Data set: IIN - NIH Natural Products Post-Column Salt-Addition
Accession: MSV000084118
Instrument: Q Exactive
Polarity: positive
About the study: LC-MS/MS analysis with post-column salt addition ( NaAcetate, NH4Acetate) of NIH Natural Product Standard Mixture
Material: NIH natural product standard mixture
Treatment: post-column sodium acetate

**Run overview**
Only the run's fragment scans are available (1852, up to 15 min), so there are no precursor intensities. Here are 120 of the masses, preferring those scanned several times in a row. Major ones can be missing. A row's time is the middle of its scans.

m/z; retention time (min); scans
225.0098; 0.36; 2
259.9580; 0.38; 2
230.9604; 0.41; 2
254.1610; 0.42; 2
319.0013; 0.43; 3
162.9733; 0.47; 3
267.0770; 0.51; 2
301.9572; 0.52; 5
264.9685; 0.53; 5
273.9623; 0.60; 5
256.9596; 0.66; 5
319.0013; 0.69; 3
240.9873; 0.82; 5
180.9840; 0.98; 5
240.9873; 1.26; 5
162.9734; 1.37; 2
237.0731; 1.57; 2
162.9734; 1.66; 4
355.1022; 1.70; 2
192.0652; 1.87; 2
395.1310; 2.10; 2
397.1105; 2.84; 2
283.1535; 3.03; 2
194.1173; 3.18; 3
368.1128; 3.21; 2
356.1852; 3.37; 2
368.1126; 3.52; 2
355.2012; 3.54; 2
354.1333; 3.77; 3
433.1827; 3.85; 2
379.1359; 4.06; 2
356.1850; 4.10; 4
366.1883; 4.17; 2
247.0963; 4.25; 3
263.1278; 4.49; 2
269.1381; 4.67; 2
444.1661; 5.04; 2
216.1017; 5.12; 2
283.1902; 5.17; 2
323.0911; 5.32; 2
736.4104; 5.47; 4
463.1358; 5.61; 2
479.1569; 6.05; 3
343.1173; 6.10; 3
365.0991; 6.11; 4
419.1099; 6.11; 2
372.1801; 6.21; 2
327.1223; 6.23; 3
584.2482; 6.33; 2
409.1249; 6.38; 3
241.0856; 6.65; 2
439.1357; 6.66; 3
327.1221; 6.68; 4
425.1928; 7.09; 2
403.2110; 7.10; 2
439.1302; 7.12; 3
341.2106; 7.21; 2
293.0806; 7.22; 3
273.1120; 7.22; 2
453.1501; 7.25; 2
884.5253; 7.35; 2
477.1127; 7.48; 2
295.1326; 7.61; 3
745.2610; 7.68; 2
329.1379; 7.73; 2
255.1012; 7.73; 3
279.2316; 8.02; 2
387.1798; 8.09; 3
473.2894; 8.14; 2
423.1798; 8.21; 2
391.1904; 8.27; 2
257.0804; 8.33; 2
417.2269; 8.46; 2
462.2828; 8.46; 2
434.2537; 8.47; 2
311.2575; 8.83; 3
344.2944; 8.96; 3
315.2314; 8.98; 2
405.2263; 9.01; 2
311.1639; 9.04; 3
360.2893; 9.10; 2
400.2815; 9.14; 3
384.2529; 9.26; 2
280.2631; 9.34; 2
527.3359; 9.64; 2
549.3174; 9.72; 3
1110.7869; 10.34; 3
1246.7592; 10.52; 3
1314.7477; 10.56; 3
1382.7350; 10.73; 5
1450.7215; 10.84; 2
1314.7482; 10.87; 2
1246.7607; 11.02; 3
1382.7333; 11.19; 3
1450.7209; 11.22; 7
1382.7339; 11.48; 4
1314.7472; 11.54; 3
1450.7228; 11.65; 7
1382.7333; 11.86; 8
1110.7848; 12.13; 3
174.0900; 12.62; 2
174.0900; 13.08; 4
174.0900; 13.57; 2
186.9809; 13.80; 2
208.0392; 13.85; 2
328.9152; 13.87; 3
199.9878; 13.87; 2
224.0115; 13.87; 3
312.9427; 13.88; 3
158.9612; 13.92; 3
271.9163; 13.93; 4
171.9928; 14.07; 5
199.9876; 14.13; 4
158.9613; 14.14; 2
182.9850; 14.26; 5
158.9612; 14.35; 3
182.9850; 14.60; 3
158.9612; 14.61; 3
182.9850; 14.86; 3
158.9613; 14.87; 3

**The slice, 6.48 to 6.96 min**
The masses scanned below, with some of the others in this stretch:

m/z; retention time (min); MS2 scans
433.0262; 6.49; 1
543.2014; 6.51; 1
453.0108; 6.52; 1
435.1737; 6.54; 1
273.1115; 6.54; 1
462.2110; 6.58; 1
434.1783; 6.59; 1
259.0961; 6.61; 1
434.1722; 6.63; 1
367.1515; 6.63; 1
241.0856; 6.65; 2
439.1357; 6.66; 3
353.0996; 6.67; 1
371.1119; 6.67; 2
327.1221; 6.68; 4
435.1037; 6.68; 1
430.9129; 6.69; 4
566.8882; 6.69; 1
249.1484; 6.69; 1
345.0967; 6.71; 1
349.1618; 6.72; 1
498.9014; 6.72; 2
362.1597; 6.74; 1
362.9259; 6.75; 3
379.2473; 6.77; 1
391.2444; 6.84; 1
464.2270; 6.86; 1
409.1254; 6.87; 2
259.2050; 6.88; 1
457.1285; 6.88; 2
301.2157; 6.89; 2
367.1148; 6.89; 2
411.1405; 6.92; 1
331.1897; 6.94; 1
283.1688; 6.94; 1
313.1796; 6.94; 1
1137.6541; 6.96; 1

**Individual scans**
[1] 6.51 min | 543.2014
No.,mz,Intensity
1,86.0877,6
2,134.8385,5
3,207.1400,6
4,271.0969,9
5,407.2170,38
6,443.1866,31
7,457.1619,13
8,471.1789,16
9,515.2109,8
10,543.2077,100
Unassigned.

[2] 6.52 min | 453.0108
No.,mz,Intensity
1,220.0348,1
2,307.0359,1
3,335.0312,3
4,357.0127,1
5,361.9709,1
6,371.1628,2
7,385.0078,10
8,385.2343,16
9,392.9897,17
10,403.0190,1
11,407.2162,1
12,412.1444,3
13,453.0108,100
C18H16Cl2NaO8+; most likely C18H16Cl2O8 as [M+Na]+. No structure assigned. Class: Benzene and substituted derivatives.
Assigned peaks: 307.0359: C15H12ClO5+; 335.0312: C16H12ClO6+; 392.9897: C16H12Cl2NaO6+; 453.0108: precursor

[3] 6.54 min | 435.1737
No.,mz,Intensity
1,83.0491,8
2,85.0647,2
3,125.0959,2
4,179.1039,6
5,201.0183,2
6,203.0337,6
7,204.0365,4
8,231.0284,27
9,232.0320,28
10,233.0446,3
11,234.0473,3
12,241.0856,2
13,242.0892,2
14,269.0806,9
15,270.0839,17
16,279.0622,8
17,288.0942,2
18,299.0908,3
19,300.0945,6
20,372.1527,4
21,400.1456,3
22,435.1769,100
Unassigned.

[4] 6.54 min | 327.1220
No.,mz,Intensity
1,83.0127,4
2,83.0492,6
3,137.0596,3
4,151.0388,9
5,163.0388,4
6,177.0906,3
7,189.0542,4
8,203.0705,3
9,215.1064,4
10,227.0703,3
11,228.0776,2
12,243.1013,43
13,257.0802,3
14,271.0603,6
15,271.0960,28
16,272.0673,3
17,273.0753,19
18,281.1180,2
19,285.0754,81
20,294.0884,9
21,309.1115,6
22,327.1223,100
Tentative: Unguinol (C19H18O5, [M+H]+), CC=C(C)c1cc(O)c(C)c2c1Oc1cc(O)cc(C)c1C(=O)O2, or a close isomer. Belongs to Phenylpropanoids and polyketides > Depsides and depsidones.
Assigned peaks: 83.0127: C4H3O2+; 151.0388: C8H7O3+; 189.0542: C11H9O3+; 215.1064: C14H15O2+; 227.0703: C14H11O3+; 243.1013: C15H15O3+; 257.0802: C15H13O4+; 271.0603: C15H11O5+; 271.0960: C16H15O4+; 273.0753: C15H13O5+; 285.0754: C16H13O5+; 294.0884: C18H14O4+•; 309.1115: C19H17O4+; 327.1223: precursor

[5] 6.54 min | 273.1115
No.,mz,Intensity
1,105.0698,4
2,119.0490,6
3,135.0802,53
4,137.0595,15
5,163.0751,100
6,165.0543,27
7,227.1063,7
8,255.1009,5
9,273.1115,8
Level 2: Angolensin (r) | C16H16O4 | [M+H]+ | COc1ccc(C(C)C(=O)c2ccc(O)cc2O)cc1 Regioisomers cannot be ruled out by MS2. Compound class: Phenylpropanoids and polyketides > Alpha-methyldeoxybenzoin flavonoids.
Assigned peaks: 119.0490: C8H7O+; 135.0802: C9H11O+ (piece *C(C)c1ccc(OC)cc1); 137.0595: C8H9O2+; 163.0751: C10H11O2+ (piece *C(=O)C(C)c1ccc(OC)cc1); 165.0543: C9H9O3+ (piece *C(C)C(=O)c1ccc(O)cc1O); 227.1063: C15H15O2+; 255.1009: C16H15O3+; 273.1115: precursor

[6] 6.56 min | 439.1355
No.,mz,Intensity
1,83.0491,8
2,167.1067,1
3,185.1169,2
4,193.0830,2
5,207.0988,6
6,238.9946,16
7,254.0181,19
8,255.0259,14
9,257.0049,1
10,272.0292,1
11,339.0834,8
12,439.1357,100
C22H24NaO8+; most likely C22H24O8 as [M+Na]+. No structure assigned. Class: Coumarins and derivatives.
Ranked candidates for C22H24O8 [M+Na]+: CC=C(C)C(=O)OC(COc1c2occc2c(OC)c2ccc(=O)oc12)C(C)(C)O (0.27); 7H-Furo[3,2-g][1]benzopyran, 2-butenoic acid deriv., CC=C(C)C(=O)OC(COc1c2ccoc2c(OC)c2oc(=O)ccc12)C(C)(C)O (0.25); not listed (0.48)
Assigned peaks: 83.0491: C5H7O+; 185.1169: C10H17O3+; 193.0830: C9H14NaO3+; 207.0988: C10H16NaO3+; 254.0181: C12H7NaO5+•; 255.0259: C12H8NaO5+; 257.0049: C11H6NaO6+; 339.0834: C17H16NaO6+; 439.1357: precursor

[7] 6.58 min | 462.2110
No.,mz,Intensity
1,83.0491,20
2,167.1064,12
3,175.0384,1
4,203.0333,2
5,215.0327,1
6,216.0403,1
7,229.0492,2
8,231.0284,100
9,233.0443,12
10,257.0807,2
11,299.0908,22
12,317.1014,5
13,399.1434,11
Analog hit: [3-hydroxy-1-(4-methoxy-7-oxofuro[3,2-g]chromen-9-yl)oxy-3-methylbutan-2-yl] (E)-2-methylbut-2-enoate | CC=C(C)C(=O)OC(COc1c2occc2c(OC)c2ccc(=O)oc12)C(C)(C)O | [M+NH4]+ | delta +28.0313 | +C2H4. So [M+NH4]+ of C24H28O8. The link is tentative.
Assigned peaks: 83.0491: C5H7O+; 167.1064: C10H15O2+; 175.0384: C10H7O3+; 203.0333: C11H7O4+; 215.0327: C12H7O4+; 229.0492: C13H9O4+; 231.0284: C12H7O5+; 233.0443: C12H9O5+; 257.0807: C15H13O4+; 299.0908: C17H15O5+; 317.1014: C17H17O6+; 399.1434: C22H23O7+

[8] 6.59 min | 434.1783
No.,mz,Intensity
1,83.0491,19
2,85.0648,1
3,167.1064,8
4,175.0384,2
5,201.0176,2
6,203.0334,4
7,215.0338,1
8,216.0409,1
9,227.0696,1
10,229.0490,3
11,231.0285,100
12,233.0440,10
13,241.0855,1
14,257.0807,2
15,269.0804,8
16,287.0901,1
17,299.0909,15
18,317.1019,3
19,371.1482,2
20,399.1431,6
Tentatively CC=C(C)C(=O)OC(COc1c2occc2c(OC)c2ccc(=O)oc12)C(C)(C)O (C22H24O8, [M+NH4]+). Class: Coumarins and derivatives.
Ranked candidates for C22H24O8 [M+NH4]+: CC=C(C)C(=O)OC(COc1c2occc2c(OC)c2ccc(=O)oc12)C(C)(C)O (0.55); 7H-Furo[3,2-g][1]benzopyran, 2-butenoic acid deriv., CC=C(C)C(=O)OC(COc1c2ccoc2c(OC)c2oc(=O)ccc12)C(C)(C)O (0.11); not listed (0.34)
Assigned peaks: 83.0491: C5H7O+; 167.1064: C10H15O2+; 231.0285: C12H7O5+; 233.0440: C12H9O5+; 269.0804: C16H13O4+; 299.0909: C17H15O5+; 399.1431: C22H23O7+

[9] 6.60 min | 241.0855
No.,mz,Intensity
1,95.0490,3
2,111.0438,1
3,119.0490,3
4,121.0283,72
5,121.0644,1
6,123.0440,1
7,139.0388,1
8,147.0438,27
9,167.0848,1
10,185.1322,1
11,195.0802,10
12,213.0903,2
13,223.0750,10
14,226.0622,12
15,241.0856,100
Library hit: 4'-Hydroxyflavanone; C15H12O3; [M+H]+; O=C1CC(c2ccc(O)cc2)Oc2ccccc21. The spectrum does not separate it from 2',4-Dihydroxychalcone (O=C(C=Cc1ccc(O)cc1)c1ccccc1O). Compound class: Phenylpropanoids and polyketides > Flavonoids.
Assigned peaks: 121.0283: C7H5O2+; 123.0440: C7H7O2+; 147.0438: C9H7O2+; 195.0802: C14H11O+; 223.0750: C15H11O2+; 226.0622: C14H10O3+•; 241.0856: precursor

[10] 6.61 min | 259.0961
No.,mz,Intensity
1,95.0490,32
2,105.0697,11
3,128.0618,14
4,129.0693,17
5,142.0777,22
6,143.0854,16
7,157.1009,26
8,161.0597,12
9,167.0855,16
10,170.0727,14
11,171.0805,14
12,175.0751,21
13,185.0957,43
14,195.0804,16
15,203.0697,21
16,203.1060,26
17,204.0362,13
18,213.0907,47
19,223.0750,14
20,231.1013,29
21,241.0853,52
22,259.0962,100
The ion is C15H15O4+.
Assigned peaks: 95.0490: C6H7O+; 105.0697: C8H9+; 128.0618: C10H8+•; 129.0693: C10H9+; 142.0777: C11H10+•; 143.0854: C11H11+; 157.1009: C12H13+; 161.0597: C10H9O2+; 167.0855: C13H11+; 170.0727: C12H10O+•; 171.0805: C12H11O+; 175.0751: C11H11O2+; 185.0957: C13H13O+; 195.0804: C14H11O+; 203.0697: C12H11O3+; 203.1060: C13H15O2+; 213.0907: C14H13O2+; 223.0750: C15H11O2+; 231.1013: C14H15O3+; 241.0853: C15H13O3+; 259.0962: precursor

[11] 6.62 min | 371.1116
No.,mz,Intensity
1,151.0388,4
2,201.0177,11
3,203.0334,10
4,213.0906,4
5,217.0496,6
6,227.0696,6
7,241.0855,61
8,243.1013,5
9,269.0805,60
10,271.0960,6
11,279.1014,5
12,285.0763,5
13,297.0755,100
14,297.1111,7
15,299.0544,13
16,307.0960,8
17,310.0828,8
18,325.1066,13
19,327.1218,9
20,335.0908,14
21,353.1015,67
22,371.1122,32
[M+H]+ of C20H18O7. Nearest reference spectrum 1-[(Z)-but-2-en-2-yl]-3,9-dihydroxy-4,7-dimethyl-6-oxobenzo[b][1,4]benzodioxepine-2-carboxylic acid, CC=C(C)c1c2c(c(C)c(O)c1C(=O)O)OC(=O)c1c(C)cc(O)cc1O2; the fit is partial, so an isomer is as likely. Belongs to Phenylpropanoids and polyketides > Depsides and depsidones.
Assigned peaks: 151.0388: C8H7O3+; 213.0906: C14H13O2+; 217.0496: C12H9O4+; 227.0696: C14H11O3+; 241.0855: C15H13O3+; 243.1013: C15H15O3+; 269.0805: C16H13O4+; 271.0960: C16H15O4+; 285.0763: C16H13O5+; 297.0755: C17H13O5+; 299.0544: C16H11O6+; 325.1066: C19H17O5+; 335.0908: C20H15O5+; 353.1015: C20H17O6+; 371.1122: precursor

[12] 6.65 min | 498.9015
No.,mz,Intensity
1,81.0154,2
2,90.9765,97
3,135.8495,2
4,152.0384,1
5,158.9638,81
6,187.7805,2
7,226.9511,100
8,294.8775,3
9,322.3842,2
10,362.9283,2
Reads as salt cluster ion.

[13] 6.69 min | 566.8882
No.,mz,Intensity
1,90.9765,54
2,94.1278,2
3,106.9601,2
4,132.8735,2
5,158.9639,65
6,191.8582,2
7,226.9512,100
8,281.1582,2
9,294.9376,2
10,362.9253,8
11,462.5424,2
Reads as salt cluster ion.

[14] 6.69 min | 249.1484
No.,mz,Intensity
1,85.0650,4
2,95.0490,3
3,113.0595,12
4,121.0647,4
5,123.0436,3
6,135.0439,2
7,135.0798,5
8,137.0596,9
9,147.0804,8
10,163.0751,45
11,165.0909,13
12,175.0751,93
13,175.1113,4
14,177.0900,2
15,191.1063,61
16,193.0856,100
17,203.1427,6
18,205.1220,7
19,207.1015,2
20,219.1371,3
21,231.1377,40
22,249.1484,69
The ion is C15H21O3+.
Assigned peaks: 113.0595: C6H9O2+; 135.0798: C9H11O+; 137.0596: C8H9O2+; 147.0804: C10H11O+; 163.0751: C10H11O2+; 165.0909: C10H13O2+; 175.0751: C11H11O2+; 191.1063: C12H15O2+; 193.0856: C11H13O3+; 203.1427: C14H19O+; 205.1220: C13H17O2+; 231.1377: C15H19O2+; 249.1484: precursor

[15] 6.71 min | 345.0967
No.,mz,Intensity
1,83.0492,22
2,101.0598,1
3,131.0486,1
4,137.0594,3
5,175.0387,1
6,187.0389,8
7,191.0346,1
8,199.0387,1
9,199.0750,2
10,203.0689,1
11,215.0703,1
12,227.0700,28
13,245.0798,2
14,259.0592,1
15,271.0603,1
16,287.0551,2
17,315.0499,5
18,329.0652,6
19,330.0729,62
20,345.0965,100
Tentatively Pachypodol, COc1cc(O)c2c(=O)c(OC)c(-c3ccc(O)c(OC)c3)oc2c1 or a related isomer (C18H16O7, [M+H]+). Class: Flavonoids.
Ranked candidates for C18H16O7 [M+H]+: Pachypodol, COc1cc(O)c2c(=O)c(OC)c(-c3ccc(O)c(OC)c3)oc2c1 (0.40); Ayanin, COc1cc(O)c2c(=O)c(OC)c(-c3ccc(OC)c(O)c3)oc2c1 (0.03); not listed (0.57)
Assigned peaks: 83.0492: C5H7O+; 137.0594: C8H9O2+; 187.0389: C11H7O3+; 227.0700: C14H11O3+; 315.0499: C16H11O7+; 329.0652: C17H13O7+; 330.0729: C17H14O7+•; 345.0965: precursor

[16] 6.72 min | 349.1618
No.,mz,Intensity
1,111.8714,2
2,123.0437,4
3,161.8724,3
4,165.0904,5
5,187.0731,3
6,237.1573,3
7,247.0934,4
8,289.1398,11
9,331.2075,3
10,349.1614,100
C17H26NaO6+; most likely C17H26O6 as [M+Na]+. No structure assigned.
Ranked candidates for C17H26O6 [M+Na]+: CC(=O)OC1C=C(CO)C(=O)C(OC(=O)CC(C)C)C1C(C)C (0.24); CCC(C)C(=O)OC1C=C(CO)C(=O)C(OC(C)=O)C1C(C)C (0.04); not listed (0.72)
Assigned peaks: 123.0437: C7H7O2+; 165.0904: C10H13O2+; 187.0731: C10H12NaO2+; 247.0934: C12H16NaO4+; 289.1398: C15H22NaO4+; 349.1614: precursor

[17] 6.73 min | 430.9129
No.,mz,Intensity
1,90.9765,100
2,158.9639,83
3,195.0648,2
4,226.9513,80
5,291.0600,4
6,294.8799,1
Reads as salt cluster ion.

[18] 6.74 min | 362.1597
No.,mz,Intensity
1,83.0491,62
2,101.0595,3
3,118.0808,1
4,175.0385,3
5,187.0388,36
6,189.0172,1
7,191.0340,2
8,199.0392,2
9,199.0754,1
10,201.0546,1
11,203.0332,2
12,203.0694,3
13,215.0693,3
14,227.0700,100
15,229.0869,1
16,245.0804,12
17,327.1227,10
The ion is C19H24NO6+. Class: Coumarins and derivatives.
Assigned peaks: 83.0491: C5H7O+; 187.0388: C11H7O3+; 227.0700: C14H11O3+; 245.0804: C14H13O4+; 327.1227: C19H19O5+

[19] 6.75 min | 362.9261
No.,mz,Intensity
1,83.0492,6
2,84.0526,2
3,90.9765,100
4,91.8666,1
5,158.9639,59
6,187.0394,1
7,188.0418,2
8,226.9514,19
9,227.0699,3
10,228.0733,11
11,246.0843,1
Reads as salt cluster ion.

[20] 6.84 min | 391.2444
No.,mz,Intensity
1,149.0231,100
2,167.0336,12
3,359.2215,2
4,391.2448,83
Ion formula probably C21H36NaO5+.
Ranked candidates for C21H36O5 [M+Na]+: CCCCCCCc1ccc(OCCOCCOCCOCCO)cc1 (in silico) (0.13); not listed (0.87)
Assigned peaks: 149.0231: C8H5O3+; 167.0336: C8H7O4+; 391.2448: precursor

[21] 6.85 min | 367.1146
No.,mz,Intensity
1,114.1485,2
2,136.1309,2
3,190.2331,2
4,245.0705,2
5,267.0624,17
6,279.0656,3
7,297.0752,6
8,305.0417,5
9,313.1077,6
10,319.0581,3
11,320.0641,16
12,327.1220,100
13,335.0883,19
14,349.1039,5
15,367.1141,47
C19H20NaO6+; most likely C19H20O6 as [M+Na]+. No structure assigned.
Assigned peaks: 267.0624: C14H12NaO4+; 297.0752: C17H13O5+; 313.1077: C18H17O5+; 327.1220: C19H19O5+; 335.0883: C18H16NaO5+; 349.1039: C19H18NaO5+; 367.1141: precursor

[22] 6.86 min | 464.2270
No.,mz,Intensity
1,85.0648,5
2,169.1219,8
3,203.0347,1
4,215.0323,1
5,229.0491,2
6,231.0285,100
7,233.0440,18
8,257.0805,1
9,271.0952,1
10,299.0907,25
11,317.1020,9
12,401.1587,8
C24H34NO8+; most likely C24H30O8 as [M+NH4]+. No structure assigned. Class: Coumarins and derivatives.
Ranked candidates for C24H30O8 [M+NH4]+: CCOC(C)(C)C(COc1c2occc2c(OC)c2ccc(=O)oc12)OC(=O)CC(C)C (in silico) (0.22); not listed (0.78)
Assigned peaks: 85.0648: C5H9O+; 169.1219: C10H17O2+; 231.0285: C12H7O5+; 233.0440: C12H9O5+; 317.1020: C17H17O6+; 401.1587: C22H25O7+

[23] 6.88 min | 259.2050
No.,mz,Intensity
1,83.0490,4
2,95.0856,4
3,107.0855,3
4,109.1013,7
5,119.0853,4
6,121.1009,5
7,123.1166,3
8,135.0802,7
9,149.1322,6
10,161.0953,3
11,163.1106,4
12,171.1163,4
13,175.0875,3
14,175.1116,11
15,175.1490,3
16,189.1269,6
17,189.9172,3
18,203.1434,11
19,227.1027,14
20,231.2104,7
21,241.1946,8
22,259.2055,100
The ion is C18H27O+.
Ranked candidates for C18H26O [M+H]+: CC(C=CC=C(C)C1=C(C)CCCC1(C)C)=CC=O (0.25); CC(=CC=O)C1=CC2=C(CCCC1)CCCC2(C)C (0.11); CC(C)=CC=CC(=O)C=CC1=C(C)CCCC1(C)C (0.04); not listed (0.60)
Assigned peaks: 83.0490: C5H7O+; 95.0856: C7H11+; 107.0855: C8H11+; 109.1013: C8H13+; 119.0853: C9H11+; 121.1009: C9H13+; 123.1166: C9H15+; 135.0802: C9H11O+; 149.1322: C11H17+; 161.0953: C11H13O+; 163.1106: C11H15O+; 171.1163: C13H15+; 175.1116: C12H15O+; 189.1269: C13H17O+; 203.1434: C14H19O+; 231.2104: C17H27+; 241.1946: C18H25+; 259.2055: precursor

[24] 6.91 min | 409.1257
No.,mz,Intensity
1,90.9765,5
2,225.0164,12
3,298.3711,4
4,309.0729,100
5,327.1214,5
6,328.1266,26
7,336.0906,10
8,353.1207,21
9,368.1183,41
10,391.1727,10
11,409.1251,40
Ion formula probably C21H22NaO7+.
Ranked candidates for C21H22O7 [M+Na]+: CC=C(C)C(=O)OC(COc1c2ccoc2cc2oc(=O)ccc12)C(C)(C)O (0.06); CC=C(C)C(=O)OC(C)(C)C(O)COc1c2occc2cc2ccc(=O)oc12 (0.06); CC=C(C)C(=O)OC(C)(C)C(O)COc1c2ccoc2cc2oc(=O)ccc12 (in silico) (0.05); CC=C(C)C(=O)OC(COc1c2occc2cc2ccc(=O)oc12)C(C)(C)O (0.04); not listed (0.79)
Assigned peaks: 225.0164: C11H6NaO4+; 309.0729: C16H14NaO5+; 327.1214: C19H19O5+; 409.1251: precursor

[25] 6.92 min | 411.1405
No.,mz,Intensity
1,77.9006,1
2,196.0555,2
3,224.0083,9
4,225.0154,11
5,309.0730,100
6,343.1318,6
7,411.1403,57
Tentatively Heraclenol 2'-(3-methylbutanoate), CC(C)CC(=O)OC(COc1c2occc2cc2ccc(=O)oc12)C(C)(C)O or a related isomer (C21H24O7, [M+Na]+). Class: Coumarins and derivatives.
Ranked candidates for C21H24O7 [M+Na]+: Heraclenol 2'-(3-methylbutanoate), CC(C)CC(=O)OC(COc1c2occc2cc2ccc(=O)oc12)C(C)(C)O (0.11); not listed (0.89)
Assigned peaks: 225.0154: C11H6NaO4+; 309.0730: C16H14NaO5+; 411.1403: precursor

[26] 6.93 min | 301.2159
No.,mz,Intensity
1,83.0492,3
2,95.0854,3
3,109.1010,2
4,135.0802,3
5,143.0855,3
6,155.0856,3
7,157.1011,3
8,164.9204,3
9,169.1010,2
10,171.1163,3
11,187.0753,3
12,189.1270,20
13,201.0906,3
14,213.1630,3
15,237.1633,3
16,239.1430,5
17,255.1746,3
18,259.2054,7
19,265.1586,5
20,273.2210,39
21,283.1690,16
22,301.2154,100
The ion is C20H29O2+.
Assigned peaks: 83.0492: C5H7O+; 95.0854: C7H11+; 109.1010: C8H13+; 135.0802: C9H11O+; 143.0855: C11H11+; 155.0856: C12H11+; 157.1011: C12H13+; 169.1010: C13H13+; 171.1163: C13H15+; 187.0753: C12H11O2+; 189.1270: C13H17O+; 201.0906: C13H13O2+; 213.1630: C16H21+; 237.1633: C18H21+; 239.1430: C17H19O+; 255.1746: C18H23O+; 259.2054: C18H27O+; 273.2210: C19H29O+; 301.2154: precursor

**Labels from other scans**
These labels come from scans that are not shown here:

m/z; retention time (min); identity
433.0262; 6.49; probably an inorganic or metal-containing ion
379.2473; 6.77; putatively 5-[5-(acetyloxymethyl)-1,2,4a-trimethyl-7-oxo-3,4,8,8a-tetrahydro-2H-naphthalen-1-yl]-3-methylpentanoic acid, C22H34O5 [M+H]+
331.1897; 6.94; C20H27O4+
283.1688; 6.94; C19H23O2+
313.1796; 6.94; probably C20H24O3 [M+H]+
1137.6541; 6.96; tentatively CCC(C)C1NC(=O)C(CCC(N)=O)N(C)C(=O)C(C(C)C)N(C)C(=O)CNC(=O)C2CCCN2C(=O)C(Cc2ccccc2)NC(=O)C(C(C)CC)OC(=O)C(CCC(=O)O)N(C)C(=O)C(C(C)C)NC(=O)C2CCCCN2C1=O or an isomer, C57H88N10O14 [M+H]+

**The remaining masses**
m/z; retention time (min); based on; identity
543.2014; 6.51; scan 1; no label
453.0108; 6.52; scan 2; probably C18H16Cl2O8 [M+Na]+
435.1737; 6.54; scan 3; no label
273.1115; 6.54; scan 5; putatively Angolensin (r), C16H16O4 [M+H]+
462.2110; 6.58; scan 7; probably C24H28O8 [M+NH4]+
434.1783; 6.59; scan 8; tentatively CC=C(C)C(=O)OC(COc1c2occc2c(OC)c2ccc(=O)oc12)C(C)(C)O, C22H24O8 [M+NH4]+
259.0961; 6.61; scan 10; C15H15O4+
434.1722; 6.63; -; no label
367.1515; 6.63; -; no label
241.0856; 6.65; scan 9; putatively 4'-Hydroxyflavanone or an isomer, C15H12O3 [M+H]+
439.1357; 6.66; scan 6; probably C22H24O8 [M+Na]+
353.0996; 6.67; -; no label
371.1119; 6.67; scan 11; tentatively 1-[(Z)-but-2-en-2-yl]-3,9-dihydroxy-4,7-dimethyl-6-oxobenzo[b][1,4]benzodioxepine-2-carboxylic acid or an isomer, C20H18O7 [M+H]+
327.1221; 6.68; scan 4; tentatively Unguinol or an isomer, C19H18O5 [M+H]+
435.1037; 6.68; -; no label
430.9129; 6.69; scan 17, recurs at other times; probably a salt cluster ion (perhaps background, or a peak's tail)
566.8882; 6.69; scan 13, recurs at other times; probably a salt cluster ion (perhaps background, or a peak's tail)
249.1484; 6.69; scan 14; C15H21O3+
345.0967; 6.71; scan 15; tentatively Pachypodol or an isomer, C18H16O7 [M+H]+
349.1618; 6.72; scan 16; probably C17H26O6 [M+Na]+
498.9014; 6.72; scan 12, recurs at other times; probably a salt cluster ion (perhaps background, or a peak's tail)
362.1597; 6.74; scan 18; C19H24NO6+
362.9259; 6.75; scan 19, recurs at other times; probably a salt cluster ion (perhaps background, or a peak's tail)
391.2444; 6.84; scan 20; tentatively C21H36NaO5+
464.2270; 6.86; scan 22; probably C24H30O8 [M+NH4]+
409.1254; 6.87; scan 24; tentatively C21H22NaO7+
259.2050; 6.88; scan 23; C18H27O+
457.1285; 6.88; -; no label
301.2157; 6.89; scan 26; C20H29O2+
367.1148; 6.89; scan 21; probably C19H20O6 [M+Na]+
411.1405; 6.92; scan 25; tentatively Heraclenol 2'-(3-methylbutanoate) or an isomer, C21H24O7 [M+Na]+